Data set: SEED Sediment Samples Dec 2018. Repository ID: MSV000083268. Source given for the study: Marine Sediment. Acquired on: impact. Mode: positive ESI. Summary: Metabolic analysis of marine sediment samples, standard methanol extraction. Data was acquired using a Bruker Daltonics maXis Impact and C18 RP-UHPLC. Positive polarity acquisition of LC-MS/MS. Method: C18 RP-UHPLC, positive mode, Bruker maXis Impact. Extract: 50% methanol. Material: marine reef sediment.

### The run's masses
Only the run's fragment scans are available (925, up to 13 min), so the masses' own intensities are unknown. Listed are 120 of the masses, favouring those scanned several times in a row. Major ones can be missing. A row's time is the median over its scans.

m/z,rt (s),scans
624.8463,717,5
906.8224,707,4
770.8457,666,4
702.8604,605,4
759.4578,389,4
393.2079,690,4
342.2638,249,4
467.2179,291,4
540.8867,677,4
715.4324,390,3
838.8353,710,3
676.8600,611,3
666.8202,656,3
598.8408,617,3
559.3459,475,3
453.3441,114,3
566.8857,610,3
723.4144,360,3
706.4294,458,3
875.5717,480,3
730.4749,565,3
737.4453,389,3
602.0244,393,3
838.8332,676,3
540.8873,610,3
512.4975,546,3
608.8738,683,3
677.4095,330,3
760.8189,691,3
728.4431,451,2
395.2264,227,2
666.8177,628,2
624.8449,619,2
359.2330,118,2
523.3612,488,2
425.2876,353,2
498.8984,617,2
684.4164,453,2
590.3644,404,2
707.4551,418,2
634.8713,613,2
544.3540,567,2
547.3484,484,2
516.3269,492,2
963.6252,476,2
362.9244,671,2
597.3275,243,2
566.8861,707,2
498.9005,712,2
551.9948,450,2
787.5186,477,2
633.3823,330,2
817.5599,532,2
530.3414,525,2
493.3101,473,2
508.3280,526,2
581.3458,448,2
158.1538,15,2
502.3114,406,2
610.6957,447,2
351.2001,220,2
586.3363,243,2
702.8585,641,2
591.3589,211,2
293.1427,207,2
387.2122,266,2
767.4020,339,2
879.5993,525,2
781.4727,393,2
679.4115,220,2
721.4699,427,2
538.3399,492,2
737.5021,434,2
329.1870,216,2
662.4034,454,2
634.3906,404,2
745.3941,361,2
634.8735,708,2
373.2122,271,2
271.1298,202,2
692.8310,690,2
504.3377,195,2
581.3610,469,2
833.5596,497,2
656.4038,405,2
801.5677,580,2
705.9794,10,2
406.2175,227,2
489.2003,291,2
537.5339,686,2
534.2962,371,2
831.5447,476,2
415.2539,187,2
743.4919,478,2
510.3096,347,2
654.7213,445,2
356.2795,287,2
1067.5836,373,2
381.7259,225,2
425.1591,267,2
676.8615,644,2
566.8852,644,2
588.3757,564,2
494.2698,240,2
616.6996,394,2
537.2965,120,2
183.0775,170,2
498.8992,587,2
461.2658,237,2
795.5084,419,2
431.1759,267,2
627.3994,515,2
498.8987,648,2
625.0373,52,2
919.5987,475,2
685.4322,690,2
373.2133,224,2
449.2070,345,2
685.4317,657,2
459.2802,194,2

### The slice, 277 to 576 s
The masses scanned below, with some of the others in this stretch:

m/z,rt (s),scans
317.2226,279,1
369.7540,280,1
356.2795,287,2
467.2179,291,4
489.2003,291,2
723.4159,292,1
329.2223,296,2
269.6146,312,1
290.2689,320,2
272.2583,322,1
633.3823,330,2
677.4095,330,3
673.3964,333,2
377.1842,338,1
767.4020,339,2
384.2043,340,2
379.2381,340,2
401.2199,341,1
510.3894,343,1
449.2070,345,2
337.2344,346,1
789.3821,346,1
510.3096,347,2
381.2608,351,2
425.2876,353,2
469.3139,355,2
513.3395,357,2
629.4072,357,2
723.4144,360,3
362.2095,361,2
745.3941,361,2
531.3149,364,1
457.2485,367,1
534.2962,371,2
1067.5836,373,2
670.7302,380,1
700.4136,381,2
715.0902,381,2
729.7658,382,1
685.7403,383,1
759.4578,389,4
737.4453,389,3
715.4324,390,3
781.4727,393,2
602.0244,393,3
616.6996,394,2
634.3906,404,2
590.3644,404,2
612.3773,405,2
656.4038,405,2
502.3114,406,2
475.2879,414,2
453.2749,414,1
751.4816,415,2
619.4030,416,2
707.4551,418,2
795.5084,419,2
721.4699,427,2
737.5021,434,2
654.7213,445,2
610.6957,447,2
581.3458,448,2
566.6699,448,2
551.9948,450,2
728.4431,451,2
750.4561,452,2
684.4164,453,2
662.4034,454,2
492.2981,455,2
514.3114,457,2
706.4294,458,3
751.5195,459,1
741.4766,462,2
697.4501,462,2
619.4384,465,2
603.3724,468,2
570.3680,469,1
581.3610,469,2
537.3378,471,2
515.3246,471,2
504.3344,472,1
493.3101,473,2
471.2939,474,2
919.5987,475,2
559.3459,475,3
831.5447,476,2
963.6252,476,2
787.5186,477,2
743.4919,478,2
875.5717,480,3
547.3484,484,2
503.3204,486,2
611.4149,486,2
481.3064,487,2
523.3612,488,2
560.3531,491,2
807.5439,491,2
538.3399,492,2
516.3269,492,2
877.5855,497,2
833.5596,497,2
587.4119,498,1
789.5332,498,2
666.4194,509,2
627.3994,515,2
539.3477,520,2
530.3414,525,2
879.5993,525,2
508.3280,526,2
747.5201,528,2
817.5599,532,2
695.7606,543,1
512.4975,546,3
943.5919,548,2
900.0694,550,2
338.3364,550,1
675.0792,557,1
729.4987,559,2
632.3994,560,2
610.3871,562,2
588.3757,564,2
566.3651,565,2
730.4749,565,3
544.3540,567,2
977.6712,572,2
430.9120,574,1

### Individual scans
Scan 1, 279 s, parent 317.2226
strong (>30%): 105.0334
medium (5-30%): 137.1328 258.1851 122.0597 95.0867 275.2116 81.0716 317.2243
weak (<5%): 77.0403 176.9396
Precursor loses C2H2O to 275.2116. Peaks explained: 275.2116 C17H27N2O+, 258.1851 C17H24NO+, 137.1328 C10H17+, 122.0597 C7H8NO+, 105.0334 C7H5O+. Ion formula probably C19H29N2O2+.

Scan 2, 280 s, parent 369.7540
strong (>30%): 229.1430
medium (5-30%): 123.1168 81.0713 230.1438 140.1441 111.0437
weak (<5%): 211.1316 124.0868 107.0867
Fragments with one fitting formula: 123.1168 C9H15+, 111.0437 C6H7O2+. No formula scored well. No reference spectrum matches.

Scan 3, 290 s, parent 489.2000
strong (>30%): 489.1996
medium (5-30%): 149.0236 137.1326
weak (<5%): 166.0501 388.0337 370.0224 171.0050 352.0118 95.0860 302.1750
Ion C26H30N2NaO6+, likely [M+Na]+ of C26H30N2O6; structure open. Another ion of the same compound would help confirm this.

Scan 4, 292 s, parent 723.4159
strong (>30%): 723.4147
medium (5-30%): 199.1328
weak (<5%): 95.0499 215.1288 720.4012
Ion formula probably C35H63O15+. This scan alone may not settle the call.

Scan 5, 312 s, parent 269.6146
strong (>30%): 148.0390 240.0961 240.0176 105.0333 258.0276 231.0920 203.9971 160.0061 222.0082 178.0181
No formula scored well. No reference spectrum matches.

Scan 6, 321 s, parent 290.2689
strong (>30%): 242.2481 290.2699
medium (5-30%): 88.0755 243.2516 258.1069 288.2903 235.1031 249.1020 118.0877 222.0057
Ion formula C16H36NO3+; adduct and structure open. This scan alone may not settle the call.

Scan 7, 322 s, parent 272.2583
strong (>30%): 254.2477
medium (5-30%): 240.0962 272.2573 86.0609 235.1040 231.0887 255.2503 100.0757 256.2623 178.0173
Precursor loses H2O to 254.2477. Ion formula C16H34NO2+; adduct and structure open.

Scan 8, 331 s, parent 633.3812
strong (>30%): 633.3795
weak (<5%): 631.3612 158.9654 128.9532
Ion formula probably C40H49N4O3+. This scan alone may not settle the call.

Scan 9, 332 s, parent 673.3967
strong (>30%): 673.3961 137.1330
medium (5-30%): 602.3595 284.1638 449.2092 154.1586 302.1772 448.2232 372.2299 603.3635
Assigned ions: 448.2232 C26H30N3O4+, 284.1638 C18H22NO2+, 154.1586 C10H20N+, 137.1330 C10H17+. Ion formula probably C39H53N4O6+.

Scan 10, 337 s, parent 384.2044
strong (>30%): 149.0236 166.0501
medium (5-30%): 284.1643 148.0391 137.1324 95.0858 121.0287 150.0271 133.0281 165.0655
Fragments with one fitting formula: 137.1324 C10H17+, 95.0858 C7H11+. No formula scored well. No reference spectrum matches.

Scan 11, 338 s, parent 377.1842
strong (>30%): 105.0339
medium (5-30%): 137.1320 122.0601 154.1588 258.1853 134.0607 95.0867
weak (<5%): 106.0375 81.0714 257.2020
Ion C21H26N2NaO3+, likely [M+Na]+ of C21H26N2O3; structure open. Another ion of the same compound would help confirm this.

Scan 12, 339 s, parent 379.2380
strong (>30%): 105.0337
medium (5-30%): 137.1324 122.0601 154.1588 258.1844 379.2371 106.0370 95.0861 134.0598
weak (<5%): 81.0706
Tentatively N-[(5-benzamido-1,3,3-trimethylcyclohexyl)methyl]benzamide, CC1(C)CC(NC(=O)c2ccccc2)CC(C)(CNC(=O)c2ccccc2)C1 (C24H30N2O2, [M+H]+).
Possible structures for C24H30N2O2 [M+H]+ (probability):
  N-[(5-benzamido-1,3,3-trimethylcyclohexyl)methyl]benzamide, CC1(C)CC(NC(=O)c2ccccc2)CC(C)(CNC(=O)c2ccccc2)C1 (65%)
  N-[4-(2-benzamidopropan-2-yl)-1-methylcyclohexyl]benzamide, CC1(NC(=O)c2ccccc2)CCC(C(C)(C)NC(=O)c2ccccc2)CC1 (4%)
  none of these (31%)

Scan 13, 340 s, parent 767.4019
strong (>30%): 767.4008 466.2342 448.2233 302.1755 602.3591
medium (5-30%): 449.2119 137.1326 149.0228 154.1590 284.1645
Fragment formulas: 466.2342 C26H32N3O5+, 448.2233 C26H30N3O4+. Ion C44H55N4O8+, likely [M+H]+ of C44H54N4O8; structure open.

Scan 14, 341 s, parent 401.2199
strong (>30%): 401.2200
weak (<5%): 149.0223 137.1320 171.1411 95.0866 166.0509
Comes out with scan 12, and together they fit one molecule, C24H30N2O2, as [M+H]+ there and [M+Na]+ here. So this ion is probably C24H30N2NaO2+.

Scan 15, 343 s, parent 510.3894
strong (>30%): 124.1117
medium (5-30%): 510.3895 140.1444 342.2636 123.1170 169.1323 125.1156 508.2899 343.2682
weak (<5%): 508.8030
Fragments with one fitting formula: 124.1117 C8H14N+, 123.1170 C9H15+. No formula scored well. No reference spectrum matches.

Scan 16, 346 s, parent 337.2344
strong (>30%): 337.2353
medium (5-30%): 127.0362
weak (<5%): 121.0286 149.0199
Ion formula probably C18H34NaO4+.

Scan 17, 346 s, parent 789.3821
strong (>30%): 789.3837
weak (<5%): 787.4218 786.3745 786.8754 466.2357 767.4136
Ion formula probably C44H54N4NaO8+. Another ion of the same compound would help confirm this.

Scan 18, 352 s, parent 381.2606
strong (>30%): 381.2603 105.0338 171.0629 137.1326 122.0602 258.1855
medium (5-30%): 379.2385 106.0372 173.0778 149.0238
Fragments with one fitting formula: 137.1326 C10H17+, 122.0602 C7H8NO+. No formula scored well. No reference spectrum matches.

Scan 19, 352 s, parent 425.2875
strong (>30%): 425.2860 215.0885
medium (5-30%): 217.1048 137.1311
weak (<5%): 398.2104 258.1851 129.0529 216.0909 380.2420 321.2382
Ion C22H42NaO6+, likely [M+Na]+ of C22H42O6; structure open. This scan alone may not settle the call.

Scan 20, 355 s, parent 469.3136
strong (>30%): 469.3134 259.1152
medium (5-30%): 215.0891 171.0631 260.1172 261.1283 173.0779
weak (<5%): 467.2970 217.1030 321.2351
Ranked ion formulas (unconfirmed): C24H46NaO7+ 0.46. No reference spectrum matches.

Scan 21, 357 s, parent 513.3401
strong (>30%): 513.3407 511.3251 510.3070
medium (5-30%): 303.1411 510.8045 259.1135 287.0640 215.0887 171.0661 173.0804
Ion formula probably C26H50NaO8+. This scan alone may not settle the call.

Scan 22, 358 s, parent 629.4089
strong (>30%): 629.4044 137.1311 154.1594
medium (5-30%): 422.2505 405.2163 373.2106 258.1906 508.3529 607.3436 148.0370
Assigned product ions: 405.2163 C25H29N2O3+, 373.2106 C21H29N2O4+, 154.1594 C10H20N+. Ion C38H53N4O4+, likely [M+H]+ of C38H52N4O4; structure open.

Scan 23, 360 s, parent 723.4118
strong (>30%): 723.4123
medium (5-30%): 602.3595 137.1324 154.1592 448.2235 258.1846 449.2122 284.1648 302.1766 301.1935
Assigned ions: 448.2235 C26H30N3O4+, 258.1846 C17H24NO+, 154.1592 C10H20N+, 137.1324 C10H17+. Ion C43H55N4O6+, likely [M+H]+ of C43H54N4O6; structure open.

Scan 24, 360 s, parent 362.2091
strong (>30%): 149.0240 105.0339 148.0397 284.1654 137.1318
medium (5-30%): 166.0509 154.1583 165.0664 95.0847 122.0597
Fragments with one fitting formula: 154.1583 C10H20N+, 137.1318 C10H17+, 122.0597 C7H8NO+. Ranked ion formulas (unconfirmed): C17H33NO5P+ 0.36. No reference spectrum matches.

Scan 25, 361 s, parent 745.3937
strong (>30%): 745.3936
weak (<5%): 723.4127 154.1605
Comes out with scan 23, and together they fit one molecule, C43H54N4O6, as [M+H]+ there and [M+Na]+ here. The ion is then C43H54N4NaO6+.

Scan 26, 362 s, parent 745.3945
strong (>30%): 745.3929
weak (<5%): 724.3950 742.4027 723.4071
Appears at about the same time as scan 23, and together they fit one molecule, C43H54N4O6, as [M+H]+ there and [M+Na]+ here. That would make the ion C43H54N4NaO6+.

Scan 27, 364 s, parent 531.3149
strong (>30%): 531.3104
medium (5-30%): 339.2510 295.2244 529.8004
Ion formula probably C25H48NaO10+.

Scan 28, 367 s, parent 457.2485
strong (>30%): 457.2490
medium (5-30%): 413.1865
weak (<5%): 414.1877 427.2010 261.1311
Assigned product ions: 427.2010 C27H27N2O3+, 413.1865 C26H25N2O3+. Ion formula C29H33N2O3+; adduct and structure open.
Possible structures (probability):
  CCN(CC)c1ccc2c(-c3ccccc3C(=O)OC)c3ccc(=[N+](CC)CC)cc-3oc2c1 as [M]+ (26%)
  CCN(CC)c1ccc2c(c1)Oc1cc(N(CC)CC)ccc1C21OC(=O)c2cc(C)ccc21 as [M+H]+ (4%)
  none of these (70%)

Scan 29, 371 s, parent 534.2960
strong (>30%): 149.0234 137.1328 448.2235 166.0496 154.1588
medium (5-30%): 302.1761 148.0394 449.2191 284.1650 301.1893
Fragments with one fitting formula: 154.1588 C10H20N+, 137.1328 C10H17+. No formula scored well. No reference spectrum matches.

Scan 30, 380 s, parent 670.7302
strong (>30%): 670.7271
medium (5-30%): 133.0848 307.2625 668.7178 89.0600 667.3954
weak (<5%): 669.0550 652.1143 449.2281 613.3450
Fragments with one fitting formula: 89.0600 C4H9O2+. Possible markers: 89.0600 (polyethylene glycol unit). No formula scored well. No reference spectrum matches.

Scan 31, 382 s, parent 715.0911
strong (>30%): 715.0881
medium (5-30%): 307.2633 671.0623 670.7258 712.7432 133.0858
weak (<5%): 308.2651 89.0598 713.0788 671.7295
Fragments with one fitting formula: 133.0858 C6H13O3+, 89.0598 C4H9O2+. Possible markers: 133.0858 (polyethylene glycol unit), 89.0598 (polyethylene glycol unit). No formula scored well. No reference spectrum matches.

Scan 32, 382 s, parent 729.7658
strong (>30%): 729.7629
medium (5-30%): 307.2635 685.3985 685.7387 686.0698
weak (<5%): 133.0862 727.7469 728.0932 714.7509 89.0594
Fragments with one fitting formula: 133.0862 C6H13O3+, 89.0594 C4H9O2+. Possible markers: 133.0862 (polyethylene glycol unit), 89.0594 (polyethylene glycol unit). No formula scored well. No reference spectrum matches.

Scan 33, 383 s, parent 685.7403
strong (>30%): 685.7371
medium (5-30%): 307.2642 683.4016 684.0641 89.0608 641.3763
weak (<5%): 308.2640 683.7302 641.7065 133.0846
No formula scored well. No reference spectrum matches.

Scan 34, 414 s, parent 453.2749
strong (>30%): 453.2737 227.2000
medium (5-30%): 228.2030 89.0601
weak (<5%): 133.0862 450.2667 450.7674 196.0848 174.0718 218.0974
Tentatively Repaglinide, CCOc1cc(CC(=O)NC(CC(C)C)c2ccccc2N2CCCCC2)ccc1C(=O)O (C27H36N2O4, [M+H]+). This scan alone may not settle the call.
Possible structures for C27H36N2O4 [M+H]+ (probability):
  Repaglinide, CCOc1cc(CC(=O)NC(CC(C)C)c2ccccc2N2CCCCC2)ccc1C(=O)O (56%)
  none of these (44%)

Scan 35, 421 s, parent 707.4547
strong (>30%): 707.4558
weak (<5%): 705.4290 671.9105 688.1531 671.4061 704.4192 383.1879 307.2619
Ion formula probably C34H68NaO13+. This scan alone may not settle the call.

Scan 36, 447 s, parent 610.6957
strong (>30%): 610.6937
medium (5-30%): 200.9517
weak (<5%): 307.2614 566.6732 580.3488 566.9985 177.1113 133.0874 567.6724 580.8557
No formula scored well. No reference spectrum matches.

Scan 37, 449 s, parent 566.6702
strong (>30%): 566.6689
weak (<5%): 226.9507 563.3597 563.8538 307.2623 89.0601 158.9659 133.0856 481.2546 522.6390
Reads as inorganic or metal-containing ion. This scan alone may not settle the call.

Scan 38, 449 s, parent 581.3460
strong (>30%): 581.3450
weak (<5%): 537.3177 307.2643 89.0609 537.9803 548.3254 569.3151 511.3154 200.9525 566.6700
Ion formula probably C33H50NaO7+. This scan alone may not settle the call.

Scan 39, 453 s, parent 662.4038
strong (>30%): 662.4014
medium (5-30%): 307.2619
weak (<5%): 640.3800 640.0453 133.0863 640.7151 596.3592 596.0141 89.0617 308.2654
Fragments with one fitting formula: 133.0863 C6H13O3+. Possible markers: 133.0863 (polyethylene glycol unit). No formula scored well. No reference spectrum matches.

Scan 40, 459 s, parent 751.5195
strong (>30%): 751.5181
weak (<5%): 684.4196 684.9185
Ion formula probably C37H76NaO13+. Another ion of the same compound would help confirm this.

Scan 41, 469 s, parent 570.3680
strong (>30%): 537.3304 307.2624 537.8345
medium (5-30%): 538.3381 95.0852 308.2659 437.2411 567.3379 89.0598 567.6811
Fragments with one fitting formula: 95.0852 C7H11+, 89.0598 C4H9O2+. No formula scored well. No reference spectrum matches.

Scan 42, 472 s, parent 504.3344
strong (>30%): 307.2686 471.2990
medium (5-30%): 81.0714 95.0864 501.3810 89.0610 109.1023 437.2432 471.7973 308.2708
No formula scored well. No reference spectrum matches.

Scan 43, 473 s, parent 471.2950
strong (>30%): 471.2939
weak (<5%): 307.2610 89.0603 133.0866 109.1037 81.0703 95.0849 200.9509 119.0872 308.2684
Ion formula probably C25H43O8+.

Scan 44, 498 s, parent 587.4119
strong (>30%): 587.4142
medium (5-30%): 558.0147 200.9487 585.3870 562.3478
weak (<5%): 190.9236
Ion formula probably C30H60NaO9+. Another ion of the same compound would help confirm this.

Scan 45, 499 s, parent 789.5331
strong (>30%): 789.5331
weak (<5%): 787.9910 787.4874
Ion formula probably C40H78NaO13+. Another ion of the same compound would help confirm this.

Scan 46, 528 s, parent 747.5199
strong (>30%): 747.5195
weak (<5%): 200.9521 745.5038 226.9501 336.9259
Ion formula probably C38H76NaO12+. This scan alone may not settle the call.

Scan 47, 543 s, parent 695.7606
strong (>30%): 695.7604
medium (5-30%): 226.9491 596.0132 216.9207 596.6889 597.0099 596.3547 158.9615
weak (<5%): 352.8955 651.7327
Reads as inorganic or metal-containing ion.

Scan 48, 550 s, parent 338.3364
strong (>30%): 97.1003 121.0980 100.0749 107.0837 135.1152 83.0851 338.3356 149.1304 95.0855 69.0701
Fragments with one fitting formula: 95.0855 C7H11+, 83.0851 C6H11+, 69.0701 C5H9+. No formula scored well. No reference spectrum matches.

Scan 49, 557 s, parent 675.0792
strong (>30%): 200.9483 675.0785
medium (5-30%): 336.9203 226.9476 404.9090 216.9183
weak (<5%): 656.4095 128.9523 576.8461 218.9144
Reads as inorganic or metal-containing ion.

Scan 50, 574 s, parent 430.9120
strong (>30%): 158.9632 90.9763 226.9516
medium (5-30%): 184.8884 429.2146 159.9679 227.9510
Reads as salt cluster ion.

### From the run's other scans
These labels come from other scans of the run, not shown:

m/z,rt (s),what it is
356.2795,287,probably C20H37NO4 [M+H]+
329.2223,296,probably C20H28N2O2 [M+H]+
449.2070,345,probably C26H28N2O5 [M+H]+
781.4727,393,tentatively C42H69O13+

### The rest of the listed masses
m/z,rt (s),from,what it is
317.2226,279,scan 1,tentatively C19H29N2O2+
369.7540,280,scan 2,unlabelled
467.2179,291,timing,probably [M+H]+ of the molecule that gives 489.2003 (C26H30N2O6)
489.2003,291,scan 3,probably C26H30N2O6 [M+Na]+
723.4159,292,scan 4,tentatively C35H63O15+
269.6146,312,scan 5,unlabelled
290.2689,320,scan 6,probably C16H36NO3+
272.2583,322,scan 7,probably C16H34NO2+
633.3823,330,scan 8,tentatively C40H49N4O3+
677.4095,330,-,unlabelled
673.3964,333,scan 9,tentatively C39H53N4O6+
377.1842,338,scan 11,probably C21H26N2O3 [M+Na]+
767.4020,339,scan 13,probably C44H54N4O8 [M+H]+
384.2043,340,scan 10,unlabelled
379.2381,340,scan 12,"tentatively N-[(5-benzamido-1,3,3-trimethylcyclohexyl)methyl]benzamide, C24H30N2O2 [M+H]+, usually a lab contaminant"
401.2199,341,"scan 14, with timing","probably [M+Na]+ of the molecule that gives 379.2381 (C24H30N2O2), usually a lab contaminant"
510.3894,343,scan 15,unlabelled
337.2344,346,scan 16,"tentatively C18H34NaO4+, in a PEG-type series, so probably a contaminant"
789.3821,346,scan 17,tentatively C44H54N4NaO8+
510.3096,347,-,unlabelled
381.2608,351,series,"probably a PEG-type polymer or detergent, one of a series 44.026 Da apart in neutral mass"
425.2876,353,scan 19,"probably C22H42O6 [M+Na]+, in a PEG-type series, so probably a contaminant"
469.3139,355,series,"probably a PEG-type polymer or detergent, one of a series 44.026 Da apart in neutral mass"
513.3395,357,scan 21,"tentatively C26H50NaO8+, in a PEG-type series, so probably a contaminant"
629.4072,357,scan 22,probably C38H52N4O4 [M+H]+
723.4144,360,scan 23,probably C43H54N4O6 [M+H]+
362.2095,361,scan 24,unlabelled
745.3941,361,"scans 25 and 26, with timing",probably [M+Na]+ of the molecule that gives 723.4144 (C43H54N4O6)
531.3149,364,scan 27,tentatively C25H48NaO10+
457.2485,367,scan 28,C29H33N2O3+
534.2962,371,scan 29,unlabelled
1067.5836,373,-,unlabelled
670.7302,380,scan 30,unlabelled
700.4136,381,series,"probably a PEG-type polymer or detergent, one of a series 44.026 Da apart in neutral mass"
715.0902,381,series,"probably a PEG-type polymer or detergent, one of a series 44.026 Da apart in neutral mass"
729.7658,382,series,"probably a PEG-type polymer or detergent, one of a series 44.026 Da apart in neutral mass"
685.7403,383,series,"probably a PEG-type polymer or detergent, one of a series 44.026 Da apart in neutral mass"
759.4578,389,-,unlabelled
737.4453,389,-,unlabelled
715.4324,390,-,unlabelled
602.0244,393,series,"probably a PEG-type polymer or detergent, one of a series 44.026 Da apart in neutral mass"
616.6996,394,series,"probably a PEG-type polymer or detergent, one of a series 44.026 Da apart in neutral mass"
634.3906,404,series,"probably a PEG-type polymer or detergent, one of a series 44.026 Da apart in neutral mass"
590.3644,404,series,"probably a PEG-type polymer or detergent, one of a series 44.026 Da apart in neutral mass"
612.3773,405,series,"probably a PEG-type polymer or detergent, one of a series 44.026 Da apart in neutral mass"
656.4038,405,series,"probably a PEG-type polymer or detergent, one of a series 44.026 Da apart in neutral mass"
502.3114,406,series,"probably a PEG-type polymer or detergent, one of a series 44.026 Da apart in neutral mass"
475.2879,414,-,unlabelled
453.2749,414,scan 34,"tentatively Repaglinide, C27H36N2O4 [M+H]+"
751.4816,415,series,"probably a PEG-type polymer or detergent, one of a series 44.026 Da apart in neutral mass"
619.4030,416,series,"probably a PEG-type polymer or detergent, one of a series 44.026 Da apart in neutral mass"
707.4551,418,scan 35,"tentatively C34H68NaO13+, in a PEG-type series, so probably a contaminant"
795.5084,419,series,"probably a PEG-type polymer or detergent, one of a series 44.026 Da apart in neutral mass"
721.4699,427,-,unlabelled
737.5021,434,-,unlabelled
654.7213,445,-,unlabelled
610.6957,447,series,"probably a PEG-type polymer or detergent, one of a series 44.026 Da apart in neutral mass"
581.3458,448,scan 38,"tentatively C33H50NaO7+, in a PEG-type series, so probably a contaminant"
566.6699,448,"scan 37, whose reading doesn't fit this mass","probably a PEG-type polymer or detergent, one of a series 44.026 Da apart in neutral mass"
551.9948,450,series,"probably a PEG-type polymer or detergent, one of a series 44.026 Da apart in neutral mass"
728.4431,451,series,"probably a PEG-type polymer or detergent, one of a series 44.026 Da apart in neutral mass"
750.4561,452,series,"probably a PEG-type polymer or detergent, one of a series 44.026 Da apart in neutral mass"
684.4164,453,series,"probably a PEG-type polymer or detergent, one of a series 44.026 Da apart in neutral mass"
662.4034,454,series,"probably a PEG-type polymer or detergent, one of a series 44.026 Da apart in neutral mass"
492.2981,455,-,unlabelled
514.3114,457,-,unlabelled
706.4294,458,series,"probably a PEG-type polymer or detergent, one of a series 44.026 Da apart in neutral mass"
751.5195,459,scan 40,tentatively C37H76NaO13+
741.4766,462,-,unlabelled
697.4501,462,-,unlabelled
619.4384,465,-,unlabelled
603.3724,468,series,"probably a PEG-type polymer or detergent, one of a series 44.026 Da apart in neutral mass"
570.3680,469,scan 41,unlabelled
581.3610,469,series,"probably a PEG-type polymer or detergent, one of a series 44.026 Da apart in neutral mass"
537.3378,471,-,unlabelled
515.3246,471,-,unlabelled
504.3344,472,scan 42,unlabelled
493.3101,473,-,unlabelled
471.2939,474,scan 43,tentatively C25H43O8+
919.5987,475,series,"probably a PEG-type polymer or detergent, one of a series 44.026 Da apart in neutral mass"
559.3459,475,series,"probably a PEG-type polymer or detergent, one of a series 44.026 Da apart in neutral mass"
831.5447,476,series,"probably a PEG-type polymer or detergent, one of a series 44.026 Da apart in neutral mass"
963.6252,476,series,"probably a PEG-type polymer or detergent, one of a series 44.026 Da apart in neutral mass"
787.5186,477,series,"probably a PEG-type polymer or detergent, one of a series 44.026 Da apart in neutral mass"
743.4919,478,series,"probably a PEG-type polymer or detergent, one of a series 44.026 Da apart in neutral mass"
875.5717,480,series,"probably a PEG-type polymer or detergent, one of a series 44.026 Da apart in neutral mass"
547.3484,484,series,"probably a PEG-type polymer or detergent, one of a series 44.026 Da apart in neutral mass"
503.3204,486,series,"probably a PEG-type polymer or detergent, one of a series 44.026 Da apart in neutral mass"
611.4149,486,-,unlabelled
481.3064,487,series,"probably a PEG-type polymer or detergent, one of a series 44.026 Da apart in neutral mass"
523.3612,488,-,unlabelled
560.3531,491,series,"probably a PEG-type polymer or detergent, one of a series 44.026 Da apart in neutral mass"
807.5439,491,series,"probably a PEG-type polymer or detergent, one of a series 44.026 Da apart in neutral mass"
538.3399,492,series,"probably a PEG-type polymer or detergent, one of a series 44.026 Da apart in neutral mass"
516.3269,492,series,"probably a PEG-type polymer or detergent, one of a series 44.026 Da apart in neutral mass"
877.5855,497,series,"probably a PEG-type polymer or detergent, one of a series 44.026 Da apart in neutral mass"
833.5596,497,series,"probably a PEG-type polymer or detergent, one of a series 44.026 Da apart in neutral mass"
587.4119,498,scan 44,tentatively C30H60NaO9+
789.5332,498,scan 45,"tentatively C40H78NaO13+, in a PEG-type series, so probably a contaminant"
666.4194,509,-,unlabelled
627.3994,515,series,"probably a PEG-type polymer or detergent, one of a series 44.026 Da apart in neutral mass"
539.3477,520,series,"probably a PEG-type polymer or detergent, one of a series 44.026 Da apart in neutral mass"
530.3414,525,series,"probably a PEG-type polymer or detergent, one of a series 44.026 Da apart in neutral mass"
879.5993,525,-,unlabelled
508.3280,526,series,"probably a PEG-type polymer or detergent, one of a series 44.026 Da apart in neutral mass"
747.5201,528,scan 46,tentatively C38H76NaO12+
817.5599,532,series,"probably a PEG-type polymer or detergent, one of a series 44.026 Da apart in neutral mass"
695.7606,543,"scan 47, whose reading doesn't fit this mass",unlabelled
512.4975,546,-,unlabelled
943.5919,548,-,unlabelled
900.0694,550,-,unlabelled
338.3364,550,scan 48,unlabelled
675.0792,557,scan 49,probably an inorganic or metal-containing ion
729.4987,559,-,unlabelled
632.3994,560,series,"probably a PEG-type polymer or detergent, one of a series 44.026 Da apart in neutral mass"
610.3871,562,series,"probably a PEG-type polymer or detergent, one of a series 44.026 Da apart in neutral mass"
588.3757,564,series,"probably a PEG-type polymer or detergent, one of a series 44.026 Da apart in neutral mass"
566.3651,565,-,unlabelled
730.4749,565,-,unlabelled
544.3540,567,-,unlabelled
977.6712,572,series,"probably a PEG-type polymer or detergent, one of a series 44.026 Da apart in neutral mass"
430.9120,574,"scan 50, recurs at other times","probably a salt cluster ion (perhaps background, or a peak's tail)"

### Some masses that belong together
- At 291 s, 2 masses probably come from one molecule, C26H30N2O6: 489.2003 [M+Na]+ and 467.2179 [M+H]+.
- At 340 s, 2 masses probably come from one molecule, tentatively N-[(5-benzamido-1,3,3-trimethylcyclohexyl)methyl]benzamide (C24H30N2O2), usually a lab contaminant: 379.2381 [M+H]+ and 401.2199 [M+Na]+.
- At 360 s, 2 masses probably come from one molecule, C43H54N4O6: 723.4144 [M+H]+ and 745.3941 [M+Na]+.